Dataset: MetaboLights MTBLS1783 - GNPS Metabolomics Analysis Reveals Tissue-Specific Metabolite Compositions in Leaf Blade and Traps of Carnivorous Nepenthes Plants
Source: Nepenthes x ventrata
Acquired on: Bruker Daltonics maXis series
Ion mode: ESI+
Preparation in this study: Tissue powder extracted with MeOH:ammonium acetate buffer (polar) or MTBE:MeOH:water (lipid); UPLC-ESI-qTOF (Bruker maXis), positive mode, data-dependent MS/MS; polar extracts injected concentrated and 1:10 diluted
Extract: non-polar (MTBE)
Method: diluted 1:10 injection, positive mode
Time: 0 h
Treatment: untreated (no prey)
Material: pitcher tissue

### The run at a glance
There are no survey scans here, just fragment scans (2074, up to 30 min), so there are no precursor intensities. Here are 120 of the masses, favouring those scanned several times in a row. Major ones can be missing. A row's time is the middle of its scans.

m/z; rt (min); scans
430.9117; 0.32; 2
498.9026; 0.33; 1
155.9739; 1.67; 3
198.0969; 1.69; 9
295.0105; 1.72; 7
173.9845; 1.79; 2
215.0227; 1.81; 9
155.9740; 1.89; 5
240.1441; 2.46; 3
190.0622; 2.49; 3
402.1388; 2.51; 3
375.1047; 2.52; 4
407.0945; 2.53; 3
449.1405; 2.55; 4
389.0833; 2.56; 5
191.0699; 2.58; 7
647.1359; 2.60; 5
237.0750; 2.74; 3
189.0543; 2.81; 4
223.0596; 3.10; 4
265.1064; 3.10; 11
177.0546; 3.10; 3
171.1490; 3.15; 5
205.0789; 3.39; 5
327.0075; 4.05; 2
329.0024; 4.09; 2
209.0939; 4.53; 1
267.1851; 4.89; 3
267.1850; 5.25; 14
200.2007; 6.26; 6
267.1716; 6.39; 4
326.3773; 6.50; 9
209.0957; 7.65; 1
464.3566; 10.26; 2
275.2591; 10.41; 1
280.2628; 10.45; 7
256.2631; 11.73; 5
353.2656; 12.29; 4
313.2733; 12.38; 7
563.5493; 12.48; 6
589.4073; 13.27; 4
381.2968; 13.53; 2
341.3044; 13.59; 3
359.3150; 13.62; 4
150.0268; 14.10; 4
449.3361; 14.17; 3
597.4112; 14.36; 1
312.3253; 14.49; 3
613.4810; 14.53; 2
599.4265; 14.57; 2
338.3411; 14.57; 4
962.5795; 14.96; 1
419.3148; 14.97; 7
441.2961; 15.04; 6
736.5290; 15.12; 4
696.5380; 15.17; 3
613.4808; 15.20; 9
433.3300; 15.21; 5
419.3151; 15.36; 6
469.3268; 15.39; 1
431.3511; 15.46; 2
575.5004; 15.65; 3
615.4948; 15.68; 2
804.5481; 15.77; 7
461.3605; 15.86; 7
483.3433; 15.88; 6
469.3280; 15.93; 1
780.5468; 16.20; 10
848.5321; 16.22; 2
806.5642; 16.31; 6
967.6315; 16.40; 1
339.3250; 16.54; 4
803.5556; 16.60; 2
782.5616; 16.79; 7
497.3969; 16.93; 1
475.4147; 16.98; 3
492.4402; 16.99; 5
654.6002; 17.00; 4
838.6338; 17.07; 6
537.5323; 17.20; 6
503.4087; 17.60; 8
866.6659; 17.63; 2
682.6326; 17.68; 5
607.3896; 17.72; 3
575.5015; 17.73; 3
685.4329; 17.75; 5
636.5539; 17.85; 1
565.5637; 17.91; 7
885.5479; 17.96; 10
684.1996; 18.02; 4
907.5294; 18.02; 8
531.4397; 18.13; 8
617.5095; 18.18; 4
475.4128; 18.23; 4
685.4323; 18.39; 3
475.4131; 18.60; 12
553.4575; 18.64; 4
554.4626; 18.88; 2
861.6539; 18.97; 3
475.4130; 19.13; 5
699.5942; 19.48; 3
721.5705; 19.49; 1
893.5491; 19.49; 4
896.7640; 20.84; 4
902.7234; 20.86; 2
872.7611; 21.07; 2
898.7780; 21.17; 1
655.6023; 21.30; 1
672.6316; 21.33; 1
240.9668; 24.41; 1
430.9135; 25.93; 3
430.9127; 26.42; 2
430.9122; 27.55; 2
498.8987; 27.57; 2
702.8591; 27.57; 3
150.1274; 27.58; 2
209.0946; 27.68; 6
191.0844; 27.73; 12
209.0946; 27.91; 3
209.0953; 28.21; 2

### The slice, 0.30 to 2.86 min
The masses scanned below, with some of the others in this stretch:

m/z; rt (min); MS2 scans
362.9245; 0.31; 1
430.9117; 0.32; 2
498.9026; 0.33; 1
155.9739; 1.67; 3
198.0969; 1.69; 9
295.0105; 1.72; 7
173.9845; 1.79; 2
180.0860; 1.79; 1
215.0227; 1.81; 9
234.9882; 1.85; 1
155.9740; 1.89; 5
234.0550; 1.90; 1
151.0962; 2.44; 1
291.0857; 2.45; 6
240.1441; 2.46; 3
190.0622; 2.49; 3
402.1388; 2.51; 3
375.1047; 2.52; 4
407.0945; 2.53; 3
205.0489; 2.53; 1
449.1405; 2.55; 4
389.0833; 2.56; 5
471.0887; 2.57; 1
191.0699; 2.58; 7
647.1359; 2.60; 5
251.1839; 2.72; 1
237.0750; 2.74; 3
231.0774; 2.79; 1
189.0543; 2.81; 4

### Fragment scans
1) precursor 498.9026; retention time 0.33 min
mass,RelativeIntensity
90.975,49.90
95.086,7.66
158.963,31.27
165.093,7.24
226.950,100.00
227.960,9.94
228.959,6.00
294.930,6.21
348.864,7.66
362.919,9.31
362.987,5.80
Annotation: Reads as salt cluster ion.

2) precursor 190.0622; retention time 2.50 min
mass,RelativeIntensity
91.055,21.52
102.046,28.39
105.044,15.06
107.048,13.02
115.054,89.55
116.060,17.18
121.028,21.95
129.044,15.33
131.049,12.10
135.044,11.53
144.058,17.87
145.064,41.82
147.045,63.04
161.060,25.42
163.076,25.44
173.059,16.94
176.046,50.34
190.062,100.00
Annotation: Mass differences fit CH2O2 to 144.058. Low-mass fragments fit 129.044 C8H5N2+, 115.054 C9H7+, 91.055 C7H7+. No formula scored well. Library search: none.

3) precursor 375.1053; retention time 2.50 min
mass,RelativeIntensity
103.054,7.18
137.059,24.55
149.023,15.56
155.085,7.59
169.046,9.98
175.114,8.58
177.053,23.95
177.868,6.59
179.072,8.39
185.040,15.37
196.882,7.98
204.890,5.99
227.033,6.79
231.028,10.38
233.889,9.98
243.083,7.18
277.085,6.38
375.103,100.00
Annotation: Ion formula probably C17H20NaO8+. This scan alone may not settle the call.
Annotated peaks:
- 103.054 C8H7+
- 137.059 C8H9O2+
- 149.023 C8H5O3+
- 155.085 C12H11+
- 169.046 C6H10NaO4+
- 177.053 C8H10NaO3+
- 231.028 C12H7O5+
- 243.083 C9H16NaO6+
- 375.103 C17H20NaO8+ precursor

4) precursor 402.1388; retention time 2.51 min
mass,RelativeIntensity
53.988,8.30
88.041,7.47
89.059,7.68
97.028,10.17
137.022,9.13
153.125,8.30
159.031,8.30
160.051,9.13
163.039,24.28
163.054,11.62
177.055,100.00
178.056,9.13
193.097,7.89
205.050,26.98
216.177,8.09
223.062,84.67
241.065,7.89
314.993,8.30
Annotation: Ion formula probably C17H24NO10+. This ion alone may not settle the call.
Annotated peaks:
- 89.059 C4H9O2+
- 97.028 C5H5O2+
- 163.039 C9H7O3+
- 163.054 C13H7+
- 205.050 C11H9O4+
- 223.062 C14H9NO2+•

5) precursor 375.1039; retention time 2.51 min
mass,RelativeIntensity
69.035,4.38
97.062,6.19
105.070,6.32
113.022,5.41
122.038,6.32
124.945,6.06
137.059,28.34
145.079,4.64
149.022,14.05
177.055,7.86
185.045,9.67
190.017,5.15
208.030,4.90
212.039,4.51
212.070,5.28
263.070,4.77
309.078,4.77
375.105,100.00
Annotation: Ion formula probably C17H20NaO8+. This scan alone may not settle the call.

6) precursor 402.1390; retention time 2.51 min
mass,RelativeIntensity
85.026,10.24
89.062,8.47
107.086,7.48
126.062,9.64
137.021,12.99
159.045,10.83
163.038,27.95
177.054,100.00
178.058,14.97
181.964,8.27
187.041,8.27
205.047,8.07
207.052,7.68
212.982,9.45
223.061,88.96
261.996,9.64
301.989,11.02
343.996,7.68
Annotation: Ion formula probably C17H24NO10+. This ion alone may not settle the call.
Annotated peaks:
- 163.038 C9H7O3+
- 177.054 C10H9O3+
- 223.061 C14H9NO2+•

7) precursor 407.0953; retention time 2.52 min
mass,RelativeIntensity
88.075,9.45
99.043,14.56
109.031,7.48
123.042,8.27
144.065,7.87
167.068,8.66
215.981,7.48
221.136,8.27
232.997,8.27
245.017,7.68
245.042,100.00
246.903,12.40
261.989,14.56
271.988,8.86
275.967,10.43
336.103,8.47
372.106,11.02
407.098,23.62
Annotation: C17H20NaO10+; most likely C17H20O10 as [M+Na]+. No structure assigned. This scan alone may not settle the call.
Ranked candidates for C17H20O10 [M+Na]+:
- Calycanthoside, COc1cc2ccc(=O)oc2c(OC)c1OC1OC(CO)C(O)C(O)C1O: 0.12
- not listed: 0.88
Annotated peaks:
- 99.043 C5H7O2+
- 123.042 C5H8NaO2+
- 167.068 C7H12NaO3+
- 245.042 C11H10NaO5+
- 407.098 C17H20NaO10+ precursor

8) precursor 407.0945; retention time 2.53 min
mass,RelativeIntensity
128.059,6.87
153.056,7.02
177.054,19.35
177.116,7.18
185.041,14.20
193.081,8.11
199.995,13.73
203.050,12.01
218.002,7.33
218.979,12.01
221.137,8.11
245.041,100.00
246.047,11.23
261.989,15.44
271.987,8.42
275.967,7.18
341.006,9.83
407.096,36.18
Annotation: C17H20NaO10+; most likely C17H20O10 as [M+Na]+. No structure assigned. This scan alone may not settle the call.
Ranked candidates for C17H20O10 [M+Na]+:
- Calycanthoside, COc1cc2ccc(=O)oc2c(OC)c1OC1OC(CO)C(O)C(O)C1O: 0.12
- not listed: 0.88
Annotated peaks:
- 177.054 C10H9O3+
- 199.995 C7H4O7+•
- 245.041 C11H10NaO5+
- 407.096 C17H20NaO10+ precursor

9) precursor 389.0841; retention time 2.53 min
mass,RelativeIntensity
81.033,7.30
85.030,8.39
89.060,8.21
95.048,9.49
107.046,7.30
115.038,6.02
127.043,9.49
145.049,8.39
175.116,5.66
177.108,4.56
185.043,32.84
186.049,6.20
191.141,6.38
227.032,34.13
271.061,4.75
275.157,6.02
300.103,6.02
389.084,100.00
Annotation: C17H18NaO9+; most likely C17H18O9 as [M+Na]+. No structure assigned.
Ranked candidates for C17H18O9 [M+Na]+:
- Psoralenoside, O=C(O)C=Cc1cc2ccoc2cc1OC1OC(CO)C(O)C(O)C1O: 0.13
- Isopsoralenoside, O=C(O)C=Cc1ccc2occc2c1OC1OC(CO)C(O)C(O)C1O: 0.07
- not listed: 0.80
Annotated peaks:
- 81.033 C5H5O+
- 89.060 C4H9O2+
- 95.048 C6H7O+
- 107.046 C5H8NaO+
- 145.049 C6H9O4+
- 185.043 C8H9O5+
- 227.032 C11H8NaO4+
- 271.061 C15H11O5+
- 389.084 C17H18NaO9+ precursor

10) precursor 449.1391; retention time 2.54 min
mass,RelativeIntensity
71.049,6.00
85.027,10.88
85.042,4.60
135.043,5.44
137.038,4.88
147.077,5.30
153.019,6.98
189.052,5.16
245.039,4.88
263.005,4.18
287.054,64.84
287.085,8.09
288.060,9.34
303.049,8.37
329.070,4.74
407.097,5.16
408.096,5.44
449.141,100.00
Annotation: Ion formula probably C20H26NaO10+. This scan alone may not settle the call.

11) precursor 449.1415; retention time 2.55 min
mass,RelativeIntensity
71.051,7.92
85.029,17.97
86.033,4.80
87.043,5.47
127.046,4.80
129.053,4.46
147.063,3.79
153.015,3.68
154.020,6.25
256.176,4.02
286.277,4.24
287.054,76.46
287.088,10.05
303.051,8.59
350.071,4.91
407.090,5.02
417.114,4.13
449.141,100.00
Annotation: Ion formula probably C20H26NaO10+. This scan alone may not settle the call.

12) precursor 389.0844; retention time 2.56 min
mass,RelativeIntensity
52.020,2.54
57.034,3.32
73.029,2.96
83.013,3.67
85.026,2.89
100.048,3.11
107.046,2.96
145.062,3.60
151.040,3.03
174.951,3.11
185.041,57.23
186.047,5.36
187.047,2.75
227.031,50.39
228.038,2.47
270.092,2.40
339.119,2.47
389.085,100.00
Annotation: C17H18NaO9+; most likely C17H18O9 as [M+Na]+. No structure assigned. This scan alone may not settle the call.
Annotated peaks:
- 57.034 C3H5O+
- 73.029 C3H5O2+
- 83.013 C4H3O2+
- 85.026 C2H6NaO2+
- 107.046 C5H8NaO+
- 145.062 C8H10NaO+
- 185.041 C6H10NaO5+
- 227.031 C11H8NaO4+
- 389.085 C17H18NaO9+ precursor

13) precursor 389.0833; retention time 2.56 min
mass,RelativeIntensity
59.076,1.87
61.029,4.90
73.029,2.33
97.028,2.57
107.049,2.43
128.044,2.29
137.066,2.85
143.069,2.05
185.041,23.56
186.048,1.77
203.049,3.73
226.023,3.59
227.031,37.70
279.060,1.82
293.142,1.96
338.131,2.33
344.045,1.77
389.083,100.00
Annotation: C17H18NaO9+; most likely C17H18O9 as [M+Na]+. No structure assigned.
Annotated peaks:
- 73.029 C3H5O2+
- 97.028 C5H5O2+
- 107.049 C7H7O+
- 143.069 C7H11O3+
- 185.041 C6H10NaO5+
- 227.031 C11H8NaO4+
- 389.083 C17H18NaO9+ precursor

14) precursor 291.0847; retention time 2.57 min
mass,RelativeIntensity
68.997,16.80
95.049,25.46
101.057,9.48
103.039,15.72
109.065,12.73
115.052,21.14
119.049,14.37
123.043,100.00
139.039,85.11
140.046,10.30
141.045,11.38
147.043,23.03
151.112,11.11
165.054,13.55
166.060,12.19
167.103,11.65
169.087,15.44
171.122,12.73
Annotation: Tentatively epicatechin, Oc1cc(O)c2c(c1)OC(c1ccc(O)c(O)c1)C(O)C2 (C15H14O6, [M+H]+). Likely class: Flavonoids.
Ranked candidates for C15H14O6 [M+H]+:
- epicatechin, Oc1cc(O)c2c(c1)OC(c1ccc(O)c(O)c1)C(O)C2: 0.58
- 3`,4,4`,5,7-Pentahydroxyflavan, Oc1cc(O)c2c(c1)OC(c1ccc(O)c(O)c1)CC2O: 0.06
- 2-(2,3-dihydroxyphenyl)-3,4-dihydro-2H-chromene-3,5,7-triol, Oc1cc(O)c2c(c1)OC(c1cccc(O)c1O)C(O)C2: 0.03
- not listed: 0.33
Annotated peaks:
- 68.997 C3HO2+
- 95.049 C6H7O+
- 103.039 C4H7O3+
- 109.065 C7H9O+
- 119.049 C8H7O+
- 123.043 C7H7O2+
- 139.039 C7H7O3+
- 140.046 C7H8O3+•
- 147.043 C9H7O2+
- 165.054 C9H9O3+

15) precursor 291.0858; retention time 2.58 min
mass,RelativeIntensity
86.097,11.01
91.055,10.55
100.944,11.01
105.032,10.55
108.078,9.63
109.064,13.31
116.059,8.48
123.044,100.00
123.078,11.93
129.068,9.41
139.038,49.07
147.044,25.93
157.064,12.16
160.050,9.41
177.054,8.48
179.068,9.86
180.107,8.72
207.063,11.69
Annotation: Low-mass fragments fit 91.055 C7H7+, 86.097 C5H12N+. No formula scored well. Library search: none.

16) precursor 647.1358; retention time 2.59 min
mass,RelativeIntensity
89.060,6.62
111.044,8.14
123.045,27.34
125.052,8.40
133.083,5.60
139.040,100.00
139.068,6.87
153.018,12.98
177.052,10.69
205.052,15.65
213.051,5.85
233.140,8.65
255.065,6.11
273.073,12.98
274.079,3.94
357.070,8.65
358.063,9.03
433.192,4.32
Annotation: Low-mass fragments fit 123.045 C7H7O2+, 89.060 C4H9O2+. No formula scored well. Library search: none.

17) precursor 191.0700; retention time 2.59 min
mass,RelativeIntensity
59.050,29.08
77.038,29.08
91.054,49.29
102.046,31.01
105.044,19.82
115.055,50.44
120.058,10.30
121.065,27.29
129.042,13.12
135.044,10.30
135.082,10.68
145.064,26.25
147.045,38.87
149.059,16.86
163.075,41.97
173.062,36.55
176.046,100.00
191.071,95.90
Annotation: Mass differences fit CO to 163.075, C2H2O to 149.059, CH2O2 to 145.064. Low-mass fragments fit 121.065 C8H9O+, 91.054 C7H7+, 77.038 C6H5+. No formula scored well. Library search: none.

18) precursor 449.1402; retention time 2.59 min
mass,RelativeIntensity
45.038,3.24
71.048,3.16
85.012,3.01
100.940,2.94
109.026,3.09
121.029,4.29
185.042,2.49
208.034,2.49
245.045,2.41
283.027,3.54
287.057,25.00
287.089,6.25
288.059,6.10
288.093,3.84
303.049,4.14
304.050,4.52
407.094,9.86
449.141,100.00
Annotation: Ion formula probably C20H26NaO10+. This scan alone may not settle the call.

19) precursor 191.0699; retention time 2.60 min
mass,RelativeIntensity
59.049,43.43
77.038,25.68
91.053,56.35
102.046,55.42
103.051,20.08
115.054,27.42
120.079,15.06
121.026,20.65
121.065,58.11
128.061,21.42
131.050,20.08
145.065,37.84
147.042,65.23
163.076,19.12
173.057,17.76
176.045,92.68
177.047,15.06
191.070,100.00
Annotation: Mass differences fit CH2O2 to 145.065, C2H4O2 to 131.050. Low-mass fragments fit 121.065 C8H9O+, 115.054 C9H7+, 91.053 C7H7+, 77.038 C6H5+, 59.049 C3H7O+. No formula scored well. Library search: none.

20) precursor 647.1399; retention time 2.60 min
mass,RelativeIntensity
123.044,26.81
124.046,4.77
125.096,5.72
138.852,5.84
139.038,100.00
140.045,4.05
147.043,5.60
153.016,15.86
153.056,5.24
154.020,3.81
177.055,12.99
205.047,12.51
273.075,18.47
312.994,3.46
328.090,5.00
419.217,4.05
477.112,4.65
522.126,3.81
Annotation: Low-mass fragments fit 125.096 C8H13O+, 123.044 C7H7O2+. No formula scored well. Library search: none.

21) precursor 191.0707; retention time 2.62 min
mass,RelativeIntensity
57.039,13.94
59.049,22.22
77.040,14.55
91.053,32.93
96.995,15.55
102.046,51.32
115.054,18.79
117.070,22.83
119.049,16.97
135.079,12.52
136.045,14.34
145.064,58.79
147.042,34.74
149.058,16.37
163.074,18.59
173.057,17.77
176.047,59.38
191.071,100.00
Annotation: C11H11O3+; most likely C11H10O3 as [M+H]+. No structure assigned. This scan alone may not settle the call.
Annotated peaks:
- 59.049 C3H7O+
- 91.053 C7H7+
- 102.046 C8H6+•
- 115.054 C9H7+
- 117.070 C9H9+
- 119.049 C8H7O+
- 145.064 C10H9O+
- 176.047 C10H8O3+•
- 191.071 C11H11O3+ precursor

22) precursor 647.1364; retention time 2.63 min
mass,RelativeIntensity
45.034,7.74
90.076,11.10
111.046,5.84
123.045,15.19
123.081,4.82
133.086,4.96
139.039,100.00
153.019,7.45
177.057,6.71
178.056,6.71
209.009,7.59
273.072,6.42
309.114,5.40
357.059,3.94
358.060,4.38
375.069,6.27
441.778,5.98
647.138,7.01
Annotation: Low-mass fragments fit 139.039 C7H7O3+, 45.034 C2H5O+. No formula scored well. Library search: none.

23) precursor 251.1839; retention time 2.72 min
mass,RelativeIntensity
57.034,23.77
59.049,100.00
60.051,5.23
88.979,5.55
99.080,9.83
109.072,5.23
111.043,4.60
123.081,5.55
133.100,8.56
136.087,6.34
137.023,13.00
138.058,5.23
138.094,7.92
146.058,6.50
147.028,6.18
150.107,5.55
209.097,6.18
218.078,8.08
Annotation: Tentatively Tetrapropylene glycol, CC(O)COC(C)COC(C)COC(C)CO (C12H26O5, [M+H]+).
Ranked candidates for C12H26O5 [M+H]+:
- Tetrapropylene glycol, CC(O)COC(C)COC(C)COC(C)CO: 0.56
- CC(O)COC(C)COCC(C)OCC(C)O: 0.04
- not listed: 0.40
Annotated peaks:
- 57.034 C3H5O+
- 59.049 C3H7O+
- 99.080 C6H11O+
- 123.081 C8H11O+
- 133.100 C10H13+

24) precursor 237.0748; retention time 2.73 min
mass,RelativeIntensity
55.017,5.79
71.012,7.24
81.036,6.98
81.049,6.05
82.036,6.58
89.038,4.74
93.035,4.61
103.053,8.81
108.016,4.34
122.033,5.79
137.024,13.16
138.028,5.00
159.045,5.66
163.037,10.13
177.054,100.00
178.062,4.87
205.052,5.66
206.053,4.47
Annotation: Ion formula probably C12H13O5+. This scan alone may not settle the call.
Annotated peaks:
- 71.012 C3H3O2+
- 89.038 C7H5+
- 103.053 C8H7+
- 177.054 C10H9O3+

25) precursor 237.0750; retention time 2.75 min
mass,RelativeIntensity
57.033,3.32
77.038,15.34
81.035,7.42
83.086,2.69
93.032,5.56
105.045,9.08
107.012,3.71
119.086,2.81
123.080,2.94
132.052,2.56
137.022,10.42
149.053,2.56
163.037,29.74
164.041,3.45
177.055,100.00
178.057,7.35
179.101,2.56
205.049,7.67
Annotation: Ion formula probably C12H13O5+. This scan alone may not settle the call.
Annotated peaks:
- 77.038 C6H5+
- 93.032 C6H5O+
- 137.022 C7H5O3+
- 177.055 C10H9O3+
- 205.049 C11H9O4+

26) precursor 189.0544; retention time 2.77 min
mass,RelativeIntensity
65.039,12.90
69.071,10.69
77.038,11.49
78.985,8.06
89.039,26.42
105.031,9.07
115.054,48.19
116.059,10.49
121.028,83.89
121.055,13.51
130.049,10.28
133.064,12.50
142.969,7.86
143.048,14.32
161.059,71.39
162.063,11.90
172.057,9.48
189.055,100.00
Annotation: Likely Plumbagin, CC1=CC(=O)c2c(O)cccc2C1=O or a close isomer (C11H8O3, [M+H]+). Likely class: Naphthalenes.
Ranked candidates for C11H8O3 [M+H]+:
- Plumbagin, CC1=CC(=O)c2c(O)cccc2C1=O: 0.41
- Isoplumbagin, CC1=CC(=O)c2cccc(O)c2C1=O: 0.07
- not listed: 0.52
Annotated peaks:
- 65.039 C5H5+
- 77.038 C6H5+
- 89.039 C7H5+
- 115.054 C9H7+
- 121.028 C7H5O2+
- 133.064 C9H9O+
- 143.048 C10H7O+
- 161.059 C10H9O2+
- 189.055 C11H9O3+ precursor

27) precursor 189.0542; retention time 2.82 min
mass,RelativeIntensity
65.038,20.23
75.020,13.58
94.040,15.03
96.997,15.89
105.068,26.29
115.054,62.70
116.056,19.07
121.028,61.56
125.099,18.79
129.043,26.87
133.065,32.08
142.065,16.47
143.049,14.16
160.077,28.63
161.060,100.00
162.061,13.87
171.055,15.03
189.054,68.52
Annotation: C11H9O3+; most likely C11H8O3 as [M+H]+. No structure assigned. This scan alone may not settle the call.
Ranked candidates for C11H8O3 [M+H]+:
- 7-Methyljuglone, Cc1cc(O)c2c(c1)C(=O)C=CC2=O: 0.09
- Plumbagin, CC1=CC(=O)c2c(O)cccc2C1=O: 0.06
- Isoplumbagin, CC1=CC(=O)c2cccc(O)c2C1=O: 0.06
- not listed: 0.79
Annotated peaks:
- 65.038 C5H5+
- 115.054 C9H7+
- 121.028 C7H5O2+
- 133.065 C9H9O+
- 143.049 C10H7O+
- 161.060 C10H9O2+
- 189.054 C11H9O3+ precursor

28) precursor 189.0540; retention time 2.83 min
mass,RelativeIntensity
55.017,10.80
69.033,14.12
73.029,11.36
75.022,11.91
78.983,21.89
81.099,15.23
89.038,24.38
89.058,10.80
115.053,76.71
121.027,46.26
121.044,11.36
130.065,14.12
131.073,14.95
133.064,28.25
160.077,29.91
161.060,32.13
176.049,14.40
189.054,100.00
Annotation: C11H9O3+; most likely C11H8O3 as [M+H]+. No structure assigned.
Ranked candidates for C11H8O3 [M+H]+:
- 7-Methyljuglone, Cc1cc(O)c2c(c1)C(=O)C=CC2=O: 0.10
- Plumbagin, CC1=CC(=O)c2c(O)cccc2C1=O: 0.07
- Isoplumbagin, CC1=CC(=O)c2cccc(O)c2C1=O: 0.07
- not listed: 0.76
Annotated peaks:
- 69.033 C4H5O+
- 73.029 C3H5O2+
- 89.038 C7H5+
- 115.053 C9H7+
- 121.027 C7H5O2+
- 133.064 C9H9O+
- 161.060 C10H9O2+
- 189.054 C11H9O3+ precursor

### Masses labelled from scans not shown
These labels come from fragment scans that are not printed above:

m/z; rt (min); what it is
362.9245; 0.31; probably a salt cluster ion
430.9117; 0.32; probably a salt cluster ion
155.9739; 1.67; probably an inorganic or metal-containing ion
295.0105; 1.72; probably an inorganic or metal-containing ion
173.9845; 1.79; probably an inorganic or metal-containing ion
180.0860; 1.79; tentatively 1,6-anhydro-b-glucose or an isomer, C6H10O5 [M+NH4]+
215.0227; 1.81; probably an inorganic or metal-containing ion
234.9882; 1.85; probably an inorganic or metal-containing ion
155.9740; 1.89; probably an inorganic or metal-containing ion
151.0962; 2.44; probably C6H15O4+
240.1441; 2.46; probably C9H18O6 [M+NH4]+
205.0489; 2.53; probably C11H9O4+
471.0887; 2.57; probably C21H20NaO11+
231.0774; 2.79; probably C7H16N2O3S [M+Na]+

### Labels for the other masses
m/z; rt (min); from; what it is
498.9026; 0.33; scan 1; probably a salt cluster ion
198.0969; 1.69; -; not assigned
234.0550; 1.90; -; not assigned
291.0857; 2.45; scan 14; tentatively epicatechin, C15H14O6 [M+H]+
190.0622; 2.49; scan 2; not assigned
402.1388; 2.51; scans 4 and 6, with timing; probably [M+NH4]+ of the molecule that gives 407.0945 (C17H20O10)
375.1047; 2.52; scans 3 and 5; tentatively C17H20NaO8+
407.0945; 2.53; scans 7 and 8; probably C17H20O10 [M+Na]+
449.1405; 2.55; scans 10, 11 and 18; tentatively C20H26NaO10+
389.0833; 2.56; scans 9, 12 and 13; probably C17H18O9 [M+Na]+
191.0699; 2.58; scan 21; probably C11H10O3 [M+H]+
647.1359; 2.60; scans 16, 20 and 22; not assigned
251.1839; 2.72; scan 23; tentatively Tetrapropylene glycol, C12H26O5 [M+H]+, usually a lab contaminant
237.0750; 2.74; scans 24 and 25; tentatively C12H13O5+
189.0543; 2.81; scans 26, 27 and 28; likely Plumbagin or an isomer, C11H8O3 [M+H]+

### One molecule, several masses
- At 2.53 min, 2 masses probably come from one molecule, C17H20O10: 407.0945 [M+Na]+ and 402.1388 [M+NH4]+.